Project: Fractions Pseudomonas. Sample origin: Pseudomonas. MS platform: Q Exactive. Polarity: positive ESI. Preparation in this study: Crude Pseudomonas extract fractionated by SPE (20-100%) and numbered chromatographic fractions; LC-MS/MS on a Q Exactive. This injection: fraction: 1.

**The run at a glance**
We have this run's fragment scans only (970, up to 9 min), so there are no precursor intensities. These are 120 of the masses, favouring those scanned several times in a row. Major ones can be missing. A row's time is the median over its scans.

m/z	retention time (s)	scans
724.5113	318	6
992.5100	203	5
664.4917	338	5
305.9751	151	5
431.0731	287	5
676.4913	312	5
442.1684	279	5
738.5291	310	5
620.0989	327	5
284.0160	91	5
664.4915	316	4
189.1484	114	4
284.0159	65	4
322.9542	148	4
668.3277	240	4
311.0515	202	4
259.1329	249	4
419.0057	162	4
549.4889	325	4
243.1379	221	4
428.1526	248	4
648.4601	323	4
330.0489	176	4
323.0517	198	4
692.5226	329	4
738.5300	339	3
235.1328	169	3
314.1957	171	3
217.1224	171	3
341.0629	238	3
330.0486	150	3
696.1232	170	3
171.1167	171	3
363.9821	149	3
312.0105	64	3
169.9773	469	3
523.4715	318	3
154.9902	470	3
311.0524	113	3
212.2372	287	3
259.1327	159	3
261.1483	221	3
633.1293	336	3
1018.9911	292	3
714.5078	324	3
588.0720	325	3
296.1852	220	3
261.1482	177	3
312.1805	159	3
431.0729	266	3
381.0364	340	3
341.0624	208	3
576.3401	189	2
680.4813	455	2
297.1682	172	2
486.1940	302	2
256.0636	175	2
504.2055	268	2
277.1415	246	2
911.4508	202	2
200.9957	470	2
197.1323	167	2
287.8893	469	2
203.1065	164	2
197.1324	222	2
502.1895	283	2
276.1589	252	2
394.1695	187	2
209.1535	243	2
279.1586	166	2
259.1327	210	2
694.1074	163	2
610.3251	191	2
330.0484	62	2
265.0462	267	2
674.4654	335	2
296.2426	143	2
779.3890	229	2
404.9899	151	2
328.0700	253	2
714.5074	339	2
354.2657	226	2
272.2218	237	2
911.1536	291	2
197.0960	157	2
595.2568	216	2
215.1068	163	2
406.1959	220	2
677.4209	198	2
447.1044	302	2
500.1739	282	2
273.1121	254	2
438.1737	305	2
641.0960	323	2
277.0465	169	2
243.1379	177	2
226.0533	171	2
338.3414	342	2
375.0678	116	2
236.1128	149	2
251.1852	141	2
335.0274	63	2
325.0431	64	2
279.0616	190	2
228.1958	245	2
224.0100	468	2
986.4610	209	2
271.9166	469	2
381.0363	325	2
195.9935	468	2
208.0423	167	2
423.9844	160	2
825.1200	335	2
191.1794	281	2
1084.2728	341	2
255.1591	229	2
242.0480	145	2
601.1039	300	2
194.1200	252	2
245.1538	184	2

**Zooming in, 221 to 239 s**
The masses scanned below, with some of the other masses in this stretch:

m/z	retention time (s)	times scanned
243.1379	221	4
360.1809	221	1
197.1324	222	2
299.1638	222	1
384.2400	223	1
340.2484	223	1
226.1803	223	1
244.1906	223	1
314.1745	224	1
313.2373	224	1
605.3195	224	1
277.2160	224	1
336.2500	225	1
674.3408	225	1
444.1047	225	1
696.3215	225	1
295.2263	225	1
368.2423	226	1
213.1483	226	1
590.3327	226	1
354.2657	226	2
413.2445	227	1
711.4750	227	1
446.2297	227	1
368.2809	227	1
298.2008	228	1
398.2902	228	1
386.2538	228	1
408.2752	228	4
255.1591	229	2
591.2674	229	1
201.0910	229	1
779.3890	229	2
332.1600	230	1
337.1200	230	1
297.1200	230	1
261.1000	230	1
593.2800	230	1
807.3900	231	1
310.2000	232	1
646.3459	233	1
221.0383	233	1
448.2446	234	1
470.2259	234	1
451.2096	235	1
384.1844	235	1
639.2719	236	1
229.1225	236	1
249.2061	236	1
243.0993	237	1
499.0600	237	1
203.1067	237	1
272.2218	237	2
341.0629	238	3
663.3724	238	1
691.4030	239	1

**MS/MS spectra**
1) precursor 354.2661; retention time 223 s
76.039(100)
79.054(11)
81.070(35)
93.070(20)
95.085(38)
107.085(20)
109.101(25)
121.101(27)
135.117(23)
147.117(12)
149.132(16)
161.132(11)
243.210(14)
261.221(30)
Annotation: Small ions: 161.132 C12H17+, 149.132 C11H17+, 147.117 C11H15+, 135.117 C10H15+, 121.101 C9H13+, 109.101 C8H13+, 107.085 C8H11+, 95.085 C7H11+, 93.070 C7H9+, 81.070 C6H9+, 79.054 C6H7+, 76.039 C2H6NO2+.

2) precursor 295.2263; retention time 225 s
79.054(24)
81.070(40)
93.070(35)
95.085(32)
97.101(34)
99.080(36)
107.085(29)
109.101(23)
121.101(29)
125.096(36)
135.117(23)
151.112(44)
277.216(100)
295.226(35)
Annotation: Composition C18H31O3+; not identified further. Confidence 0.99.
Peak formulas, by exact mass:
  79.054 C6H7+
  81.070 C6H9+
  93.070 C7H9+
  95.085 C7H11+
  97.101 C7H13+
  99.080 C6H11O+
  107.085 C8H11+
  109.101 C8H13+
  121.101 C9H13+
  125.096 C8H13O+
  135.117 C10H15+
  151.112 C10H15O+
  277.216 C18H29O2+ (H2O lost)
  295.226 precursor

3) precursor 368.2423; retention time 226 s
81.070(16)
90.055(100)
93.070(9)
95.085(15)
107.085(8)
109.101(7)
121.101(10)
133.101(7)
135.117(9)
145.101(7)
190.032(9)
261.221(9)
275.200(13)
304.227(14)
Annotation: Composition C20H34NO5+; not identified further. Confidence 1.00.
Peak formulas, by exact mass:
  81.070 C6H9+
  90.055 C3H8NO2+
  93.070 C7H9+
  95.085 C7H11+
  107.085 C8H11+
  109.101 C8H13+
  121.101 C9H13+
  133.101 C10H13+
  135.117 C10H15+
  145.101 C11H13+
  261.221 C18H29O+
  275.200 C18H27O2+ (C2H7NO3 lost)
  304.227 C19H30NO2+ (CH2O2 + H2O lost)

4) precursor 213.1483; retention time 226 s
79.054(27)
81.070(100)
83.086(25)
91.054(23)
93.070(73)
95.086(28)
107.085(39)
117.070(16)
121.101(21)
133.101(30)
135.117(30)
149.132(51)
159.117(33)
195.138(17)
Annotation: Composition C12H21O3+; not identified further. Confidence 1.00.
Peak formulas, by exact mass:
  79.054 C6H7+
  81.070 C6H9+
  83.086 C6H11+
  91.054 C7H7+
  93.070 C7H9+
  95.086 C7H11+
  107.085 C8H11+
  117.070 C9H9+
  121.101 C9H13+ (C3H8O3 lost)
  133.101 C10H13+
  135.117 C10H15+ (C2H6O3 lost)
  149.132 C11H17+ (CH2O2 + H2O lost)
  159.117 C12H15+ (3 H2O lost)
  195.138 C12H19O2+ (H2O lost)

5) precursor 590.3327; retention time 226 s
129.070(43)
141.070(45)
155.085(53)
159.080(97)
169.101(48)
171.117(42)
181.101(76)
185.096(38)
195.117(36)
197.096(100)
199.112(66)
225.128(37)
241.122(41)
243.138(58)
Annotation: C32H48NO9+; most likely C32H44O9 as [M+NH4]+. No structure assigned. Confidence 0.84.
Peak formulas, by exact mass:
  129.070 C10H9+
  141.070 C11H9+
  155.085 C12H11+
  159.080 C11H11O+
  169.101 C13H13+
  171.117 C13H15+
  181.101 C14H13+
  185.096 C13H13O+
  195.117 C15H15+
  197.096 C14H13O+
  199.112 C14H15O+
  225.128 C16H17O+
  241.122 C16H17O2+
  243.138 C16H19O2+

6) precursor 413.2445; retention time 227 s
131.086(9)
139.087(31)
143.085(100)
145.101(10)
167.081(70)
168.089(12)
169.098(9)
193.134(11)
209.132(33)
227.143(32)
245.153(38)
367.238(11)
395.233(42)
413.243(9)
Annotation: C24H33N2O4+; most likely C24H32N2O4 as [M+H]+. No structure assigned. Confidence 0.78.
Peak formulas, by exact mass:
  131.086 C10H11+
  139.087 C7H11N2O+
  143.085 C11H11+
  145.101 C11H13+
  167.081 C8H11N2O2+
  168.089 C8H12N2O2+•
  169.098 C8H13N2O2+
  193.134 C11H17N2O+
  209.132 C16H17+
  227.143 C16H19O+
  245.153 C16H21O2+
  367.238 C23H31N2O2+ (CH2O2 lost)
  395.233 C24H31N2O3+ (H2O lost)
  413.243 precursor

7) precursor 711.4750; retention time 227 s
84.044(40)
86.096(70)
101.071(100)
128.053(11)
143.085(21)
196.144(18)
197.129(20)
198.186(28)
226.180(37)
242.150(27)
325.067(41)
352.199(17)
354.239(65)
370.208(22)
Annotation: Small ions: 143.085 C11H11+, 101.071 C4H9N2O+, 86.096 C5H12N+, 84.044 C4H6NO+. Commonly read as 86.096 (leucine or isoleucine immonium), 84.044 (glutamate or glutamine fragment), though other structures fit.

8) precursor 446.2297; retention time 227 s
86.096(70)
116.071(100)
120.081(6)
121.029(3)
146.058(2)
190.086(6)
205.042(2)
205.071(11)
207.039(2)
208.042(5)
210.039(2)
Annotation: C23H32N3O6+; most likely C23H31N3O6 as [M+H]+. No structure assigned. Confidence 0.91. Likely class: Carboxylic acids and derivatives.
Peak formulas, by exact mass:
  86.096 C5H12N+
  116.071 C5H10NO2+
  120.081 C8H10N+
  190.086 C11H12NO2+
  205.071 C8H13O6+

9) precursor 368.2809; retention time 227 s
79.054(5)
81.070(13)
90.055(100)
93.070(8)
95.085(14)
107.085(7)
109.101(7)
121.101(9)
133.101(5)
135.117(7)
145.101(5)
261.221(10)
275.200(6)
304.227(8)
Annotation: Composition C21H38NO4+; not identified further. Confidence 1.00. Likely class: Carboxylic acids and derivatives.
Peak formulas, by exact mass:
  79.054 C6H7+
  81.070 C6H9+
  90.055 C3H8NO2+
  93.070 C7H9+
  95.085 C7H11+
  107.085 C8H11+
  109.101 C8H13+
  121.101 C9H13+
  133.101 C10H13+
  135.117 C10H15+
  145.101 C11H13+
  261.221 C18H29O+
  275.200 C18H27O2+
  304.227 C19H30NO2+

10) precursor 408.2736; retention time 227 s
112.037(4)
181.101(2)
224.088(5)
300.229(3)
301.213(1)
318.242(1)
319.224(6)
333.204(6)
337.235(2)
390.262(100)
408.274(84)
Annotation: Ranked ion formulas (unconfirmed): C21H39NNaO5+, score 0.19. Precursor loses H2O to 390.262.

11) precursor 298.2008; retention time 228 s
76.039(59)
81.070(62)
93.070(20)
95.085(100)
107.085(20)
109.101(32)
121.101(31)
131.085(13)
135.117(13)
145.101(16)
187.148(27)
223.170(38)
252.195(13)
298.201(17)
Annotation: A weak lead: FA 14:2;O amide of glycine, C16H27NO4, [M+H]+. Confidence 0.52.
Peak formulas, by exact mass:
  76.039 C2H6NO2+
  81.070 C6H9+
  93.070 C7H9+
  95.085 C7H11+
  107.085 C8H11+
  109.101 C8H13+
  121.101 C9H13+
  131.085 C10H11+
  135.117 C10H15+
  145.101 C11H13+
  187.148 C14H19+
  223.170 C14H23O2+ (C2H5NO2 lost)
  252.195 C15H26NO2+ (CH2O2 lost)
  298.201 precursor

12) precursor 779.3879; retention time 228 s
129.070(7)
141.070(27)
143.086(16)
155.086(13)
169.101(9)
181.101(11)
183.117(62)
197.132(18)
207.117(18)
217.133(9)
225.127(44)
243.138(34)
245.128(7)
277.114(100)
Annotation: Small ions: 169.101 C13H13+, 155.086 C12H11+, 143.086 C11H11+, 141.070 C11H9+, 129.070 C10H9+.

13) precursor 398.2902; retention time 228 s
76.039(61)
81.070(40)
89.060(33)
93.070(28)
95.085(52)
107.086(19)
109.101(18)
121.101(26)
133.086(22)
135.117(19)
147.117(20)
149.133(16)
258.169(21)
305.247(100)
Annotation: C22H40NO5+; most likely C22H39NO5 as [M+H]+. No structure assigned. Confidence 0.84.
Peak formulas, by exact mass:
  76.039 C2H6NO2+
  81.070 C6H9+
  93.070 C7H9+
  95.085 C7H11+
  107.086 C8H11+
  109.101 C8H13+
  121.101 C9H13+
  135.117 C10H15+
  147.117 C11H15+
  149.133 C11H17+
  258.169 C13H24NO4+
  305.247 C20H33O2+ (C2H7NO3 lost)

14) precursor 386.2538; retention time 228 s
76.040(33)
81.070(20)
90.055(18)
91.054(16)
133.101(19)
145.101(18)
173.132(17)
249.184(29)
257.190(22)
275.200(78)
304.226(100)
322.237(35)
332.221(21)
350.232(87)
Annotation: C20H36NO6+; most likely C20H35NO6 as [M+H]+. No structure assigned. Confidence 0.97. Likely class: Carboxylic acids and derivatives.
Peak formulas, by exact mass:
  76.040 C2H6NO2+
  81.070 C6H9+
  90.055 C3H8NO2+
  91.054 C7H7+
  133.101 C10H13+
  145.101 C11H13+
  173.132 C13H17+
  249.184 C16H25O2+
  257.190 C18H25O+
  275.200 C18H27O2+
  304.226 C19H30NO2+
  322.237 C19H32NO3+ (CH2O2 + H2O lost)
  332.221 C20H30NO3+ (3 H2O lost)
  350.232 C20H32NO4+ (2 H2O lost)

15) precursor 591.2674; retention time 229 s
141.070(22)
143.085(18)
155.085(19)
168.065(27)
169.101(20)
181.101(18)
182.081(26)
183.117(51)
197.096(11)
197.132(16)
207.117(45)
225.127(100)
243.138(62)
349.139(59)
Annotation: Ranked ion formulas (unconfirmed): C34H37F2N2O5+, score 0.46. Small ions: 169.101 C13H13+, 168.065 C8H10NO3+, 155.085 C12H11+, 143.085 C11H11+, 141.070 C11H9+.

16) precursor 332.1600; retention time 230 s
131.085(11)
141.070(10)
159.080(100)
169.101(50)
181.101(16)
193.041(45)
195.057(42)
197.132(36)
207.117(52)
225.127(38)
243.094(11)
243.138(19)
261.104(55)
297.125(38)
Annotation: Small ions: 169.101 C13H13+, 141.070 C11H9+, 131.085 C10H11+.

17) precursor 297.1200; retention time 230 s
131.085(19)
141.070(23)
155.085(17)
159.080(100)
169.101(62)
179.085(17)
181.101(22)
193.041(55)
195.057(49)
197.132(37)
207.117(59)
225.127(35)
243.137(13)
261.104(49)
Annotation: Small ions: 169.101 C13H13+, 155.085 C12H11+, 141.070 C11H9+, 131.085 C10H11+.

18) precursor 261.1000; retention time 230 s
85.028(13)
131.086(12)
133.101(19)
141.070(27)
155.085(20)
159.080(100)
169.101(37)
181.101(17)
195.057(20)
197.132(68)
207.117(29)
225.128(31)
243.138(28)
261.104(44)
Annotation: Small ions: 169.101 C13H13+, 155.085 C12H11+, 141.070 C11H9+, 131.086 C10H11+, 85.028 C4H5O2+.

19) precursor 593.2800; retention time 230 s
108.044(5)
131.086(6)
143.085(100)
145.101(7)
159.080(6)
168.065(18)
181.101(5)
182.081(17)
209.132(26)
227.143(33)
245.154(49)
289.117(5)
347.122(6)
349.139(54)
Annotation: Small ions: 168.065 C8H10NO3+, 145.101 C11H13+, 143.085 C11H11+, 131.086 C10H11+, 108.044 C6H6NO+.

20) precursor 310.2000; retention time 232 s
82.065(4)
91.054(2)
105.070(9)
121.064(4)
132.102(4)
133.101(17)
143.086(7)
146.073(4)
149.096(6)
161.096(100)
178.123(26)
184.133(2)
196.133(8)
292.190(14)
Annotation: Composition C17H28NO4+; not identified further. Confidence 0.99.
Peak formulas, by exact mass:
  82.065 C5H8N+
  105.070 C8H9+
  121.064 C8H9O+
  132.102 C6H14NO2+
  133.101 C10H13+
  143.086 C11H11+
  149.096 C10H13O+
  161.096 C11H13O+
  178.123 C11H16NO+
  196.133 C11H18NO2+
  292.190 C17H26NO3+ (H2O lost)

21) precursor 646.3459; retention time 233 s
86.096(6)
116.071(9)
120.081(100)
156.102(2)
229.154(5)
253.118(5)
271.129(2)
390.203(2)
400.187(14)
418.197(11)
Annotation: C32H48N5O9+; most likely C32H47N5O9 as [M+H]+. No structure assigned. Confidence 0.93.
Peak formulas, by exact mass:
  86.096 C5H12N+
  116.071 C5H10NO2+
  120.081 C8H10N+
  229.154 C11H21N2O3+
  253.118 C12H17N2O4+
  400.187 C21H26N3O5+
  418.197 C21H28N3O6+

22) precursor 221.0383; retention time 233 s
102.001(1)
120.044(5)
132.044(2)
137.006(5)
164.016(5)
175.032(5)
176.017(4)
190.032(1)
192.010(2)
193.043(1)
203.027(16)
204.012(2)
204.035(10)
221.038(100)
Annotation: C10H9N2O2S+; most likely C10H8N2O2S as [M+H]+. No structure assigned. Confidence 0.91.
Peak formulas, by exact mass:
  102.001 C3H4NOS+
  120.044 C7H6NO+
  132.044 C8H6NO+ (C2H3NOS lost)
  137.006 C7H5OS+ (C3H4N2O lost)
  164.016 C8H6NOS+ (C2H3NO lost)
  175.032 C9H7N2S+ (CH2O2 lost)
  176.017 C9H6NOS+ (CH3NO lost)
  192.010 C9H6NO2S+ (CH3N lost)
  193.043 C9H9N2OS+ (CO lost)
  203.027 C10H7N2OS+ (H2O lost)
  204.012 C10H6NO2S+ (NH3 lost)
  204.035 C10H8N2OS+•
  221.038 precursor
Chance of each structure for C10H8N2O2S [M+H]+:
  0.14 ON=Cc1csc(-c2ccccc2O)n1 (in silico)
  0.86 not listed

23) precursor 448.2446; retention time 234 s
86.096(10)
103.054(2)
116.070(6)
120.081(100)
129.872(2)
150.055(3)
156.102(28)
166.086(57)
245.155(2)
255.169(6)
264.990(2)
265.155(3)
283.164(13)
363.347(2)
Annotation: C23H34N3O6+; most likely C23H33N3O6 as [M+H]+. No structure assigned. Confidence 0.96. Likely class: Carboxylic acids and derivatives.
Peak formulas, by exact mass:
  86.096 C5H12N+
  116.070 C5H10NO2+
  120.081 C8H10N+
  156.102 C8H14NO2+
  166.086 C9H12NO2+
  255.169 C13H23N2O3+
  283.164 C14H23N2O4+

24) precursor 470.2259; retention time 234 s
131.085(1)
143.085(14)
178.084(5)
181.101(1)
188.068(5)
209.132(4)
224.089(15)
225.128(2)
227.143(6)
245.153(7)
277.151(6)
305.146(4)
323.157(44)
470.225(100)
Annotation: Appears at about the same time as scan 23, and together they fit one molecule, C23H33N3O6, as [M+H]+ there and [M+Na]+ here. That would make the ion C23H33N3NaO6+.
Peak formulas, by exact mass:
  143.085 C11H11+
  178.084 C8H13NNaO2+
  188.068 C9H11NNaO2+
  209.132 C16H17+
  224.089 C9H15NNaO4+
  225.128 C16H17O+
  227.143 C16H19O+
  245.153 C16H21O2+
  277.151 C13H22N2NaO3+
  305.146 C14H22N2NaO4+
  323.157 C14H24N2NaO5+
  470.225 precursor

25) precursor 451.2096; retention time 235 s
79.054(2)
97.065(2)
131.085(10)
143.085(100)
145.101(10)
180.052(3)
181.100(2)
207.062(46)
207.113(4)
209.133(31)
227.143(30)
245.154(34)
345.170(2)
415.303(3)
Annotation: Small ions: 145.101 C11H13+, 143.085 C11H11+, 131.085 C10H11+.

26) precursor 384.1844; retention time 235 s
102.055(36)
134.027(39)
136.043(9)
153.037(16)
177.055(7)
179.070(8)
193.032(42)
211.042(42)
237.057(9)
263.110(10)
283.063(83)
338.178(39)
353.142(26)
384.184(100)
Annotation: Tentative composition C19H30NO5S+. Confidence 0.65.
Peak formulas, by exact mass:
  102.055 C4H8NO2+
  134.027 C4H8NO2S+
  136.043 C4H10NO2S+
  153.037 C8H9OS+
  177.055 C10H9O3+
  179.070 C10H11O3+
  193.032 C10H9O2S+
  211.042 C10H11O3S+
  237.057 C12H13O3S+
  263.110 C15H19O2S+
  283.063 C13H15O5S+
  338.178 C18H28NO3S+ (CH2O2 lost)
  353.142 C18H25O5S+ (CH5N lost)
  384.184 precursor

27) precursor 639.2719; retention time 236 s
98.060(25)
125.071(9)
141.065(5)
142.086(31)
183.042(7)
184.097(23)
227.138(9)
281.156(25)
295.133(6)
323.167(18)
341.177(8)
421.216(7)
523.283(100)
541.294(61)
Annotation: Precursor loses H3PO4 to 541.294. Small ions: 142.086 C7H12NO2+, 141.065 C6H9N2O2+, 125.071 C6H9N2O+, 98.060 C5H8NO+.

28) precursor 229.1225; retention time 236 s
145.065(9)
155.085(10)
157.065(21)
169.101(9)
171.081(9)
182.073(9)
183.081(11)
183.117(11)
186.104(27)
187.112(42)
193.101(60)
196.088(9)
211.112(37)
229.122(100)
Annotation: C15H17O2+; most likely C15H16O2 as [M+H]+. No structure assigned. Confidence 0.87.
Peak formulas, by exact mass:
  145.065 C10H9O+ (C5H8O lost)
  155.085 C12H11+ (C3H6O2 lost)
  157.065 C11H9O+ (C4H8O lost)
  169.101 C13H13+ (C2H4O2 lost)
  171.081 C12H11O+ (C3H6O lost)
  182.073 C13H10O+•
  183.081 C13H11O+ (C2H6O lost)
  183.117 C14H15+ (CH2O2 lost)
  186.104 C13H14O+•
  187.112 C13H15O+ (C2H2O lost)
  193.101 C15H13+ (2 H2O lost)
  196.088 C14H12O+•
  211.112 C15H15O+ (H2O lost)
  229.122 precursor

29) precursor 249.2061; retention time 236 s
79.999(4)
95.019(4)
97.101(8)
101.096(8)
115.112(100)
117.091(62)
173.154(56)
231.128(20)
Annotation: C13H29O4+; most likely C13H28O4 as [M+H]+. No structure assigned. Confidence 0.97. Likely class: Organooxygen compounds.
Peak formulas, by exact mass:
  97.101 C7H13+
  101.096 C6H13O+
  115.112 C7H15O+
  117.091 C6H13O2+
  173.154 C10H21O2+ (C3H8O2 lost)

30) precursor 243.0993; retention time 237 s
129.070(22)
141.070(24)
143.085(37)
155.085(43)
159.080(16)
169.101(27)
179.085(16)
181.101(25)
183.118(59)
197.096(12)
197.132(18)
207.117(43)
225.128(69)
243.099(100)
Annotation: Small ions: 143.085 C11H11+, 141.070 C11H9+, 129.070 C10H9+.

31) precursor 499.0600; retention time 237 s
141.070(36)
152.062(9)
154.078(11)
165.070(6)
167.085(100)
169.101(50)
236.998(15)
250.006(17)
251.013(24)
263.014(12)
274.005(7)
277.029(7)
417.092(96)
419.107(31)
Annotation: Small ions: 169.101 C13H13+, 141.070 C11H9+.

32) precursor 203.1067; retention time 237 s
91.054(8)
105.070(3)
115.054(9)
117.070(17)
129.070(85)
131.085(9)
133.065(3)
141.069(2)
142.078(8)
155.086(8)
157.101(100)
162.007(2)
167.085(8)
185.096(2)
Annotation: Composition C13H15O2+; not identified further. Confidence 1.00.
Peak formulas, by exact mass:
  91.054 C7H7+
  115.054 C9H7+ (C4H8O2 lost)
  117.070 C9H9+ (C4H6O2 lost)
  129.070 C10H9+ (C3H6O2 lost)
  131.085 C10H11+ (C3H4O2 lost)
  155.086 C12H11+ (CH4O2 lost)
  157.101 C12H13+ (CH2O2 lost)
  167.085 C13H11+ (2 H2O lost)

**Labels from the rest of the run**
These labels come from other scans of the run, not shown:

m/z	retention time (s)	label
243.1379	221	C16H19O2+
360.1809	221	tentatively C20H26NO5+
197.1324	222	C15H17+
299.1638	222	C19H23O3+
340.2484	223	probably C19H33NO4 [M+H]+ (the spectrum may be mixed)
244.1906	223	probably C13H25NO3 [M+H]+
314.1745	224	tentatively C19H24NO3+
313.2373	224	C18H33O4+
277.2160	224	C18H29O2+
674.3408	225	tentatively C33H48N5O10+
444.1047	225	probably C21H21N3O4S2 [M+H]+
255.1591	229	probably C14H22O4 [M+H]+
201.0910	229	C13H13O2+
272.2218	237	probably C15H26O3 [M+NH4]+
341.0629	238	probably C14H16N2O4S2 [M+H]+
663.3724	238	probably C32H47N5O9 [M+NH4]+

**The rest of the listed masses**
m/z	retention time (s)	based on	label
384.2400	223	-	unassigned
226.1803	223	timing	probably [M+H-H2O]+ of the molecule that gives 244.1906 (C13H25NO3)
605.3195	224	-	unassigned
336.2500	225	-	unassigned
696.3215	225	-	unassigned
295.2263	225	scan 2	C18H31O3+
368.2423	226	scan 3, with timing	probably [M+H-H2O]+ of the molecule that gives 386.2538 (C20H35NO6)
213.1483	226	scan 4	C12H21O3+
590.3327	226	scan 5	probably C32H44O9 [M+NH4]+
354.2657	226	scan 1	unassigned
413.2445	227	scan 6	probably C24H32N2O4 [M+H]+
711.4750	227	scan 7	unassigned
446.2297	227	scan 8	probably C23H31N3O6 [M+H]+
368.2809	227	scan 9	C21H38NO4+
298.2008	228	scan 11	tentatively FA 14:2;O amide of glycine, C16H27NO4 [M+H]+
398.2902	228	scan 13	probably C22H39NO5 [M+H]+
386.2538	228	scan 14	probably C20H35NO6 [M+H]+
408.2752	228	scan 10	unassigned
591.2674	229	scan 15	unassigned
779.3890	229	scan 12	unassigned
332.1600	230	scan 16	unassigned
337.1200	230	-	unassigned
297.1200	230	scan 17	unassigned
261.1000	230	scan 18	unassigned
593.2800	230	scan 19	unassigned
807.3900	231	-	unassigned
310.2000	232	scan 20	C17H28NO4+
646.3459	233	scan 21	probably C32H47N5O9 [M+H]+
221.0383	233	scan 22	probably C10H8N2O2S [M+H]+
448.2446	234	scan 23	probably C23H33N3O6 [M+H]+
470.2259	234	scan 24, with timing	probably [M+Na]+ of the molecule that gives 448.2446 (C23H33N3O6)
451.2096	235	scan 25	unassigned
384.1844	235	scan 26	tentatively C19H30NO5S+
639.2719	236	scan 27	unassigned
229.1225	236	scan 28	probably C15H16O2 [M+H]+
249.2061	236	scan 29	probably C13H28O4 [M+H]+
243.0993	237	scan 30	unassigned
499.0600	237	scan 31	unassigned
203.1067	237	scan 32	C13H15O2+
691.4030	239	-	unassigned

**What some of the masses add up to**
- At 223 s, 2 masses probably come from one molecule, C13H25NO3: 244.1906 [M+H]+ and 226.1803 [M+H-H2O]+.
- At 228 s, 2 masses probably come from one molecule, C20H35NO6: 386.2538 [M+H]+ and 368.2423 [M+H-H2O]+.
- At 234 s, 2 masses probably come from one molecule, C23H33N3O6: 448.2446 [M+H]+ and 470.2259 [M+Na]+.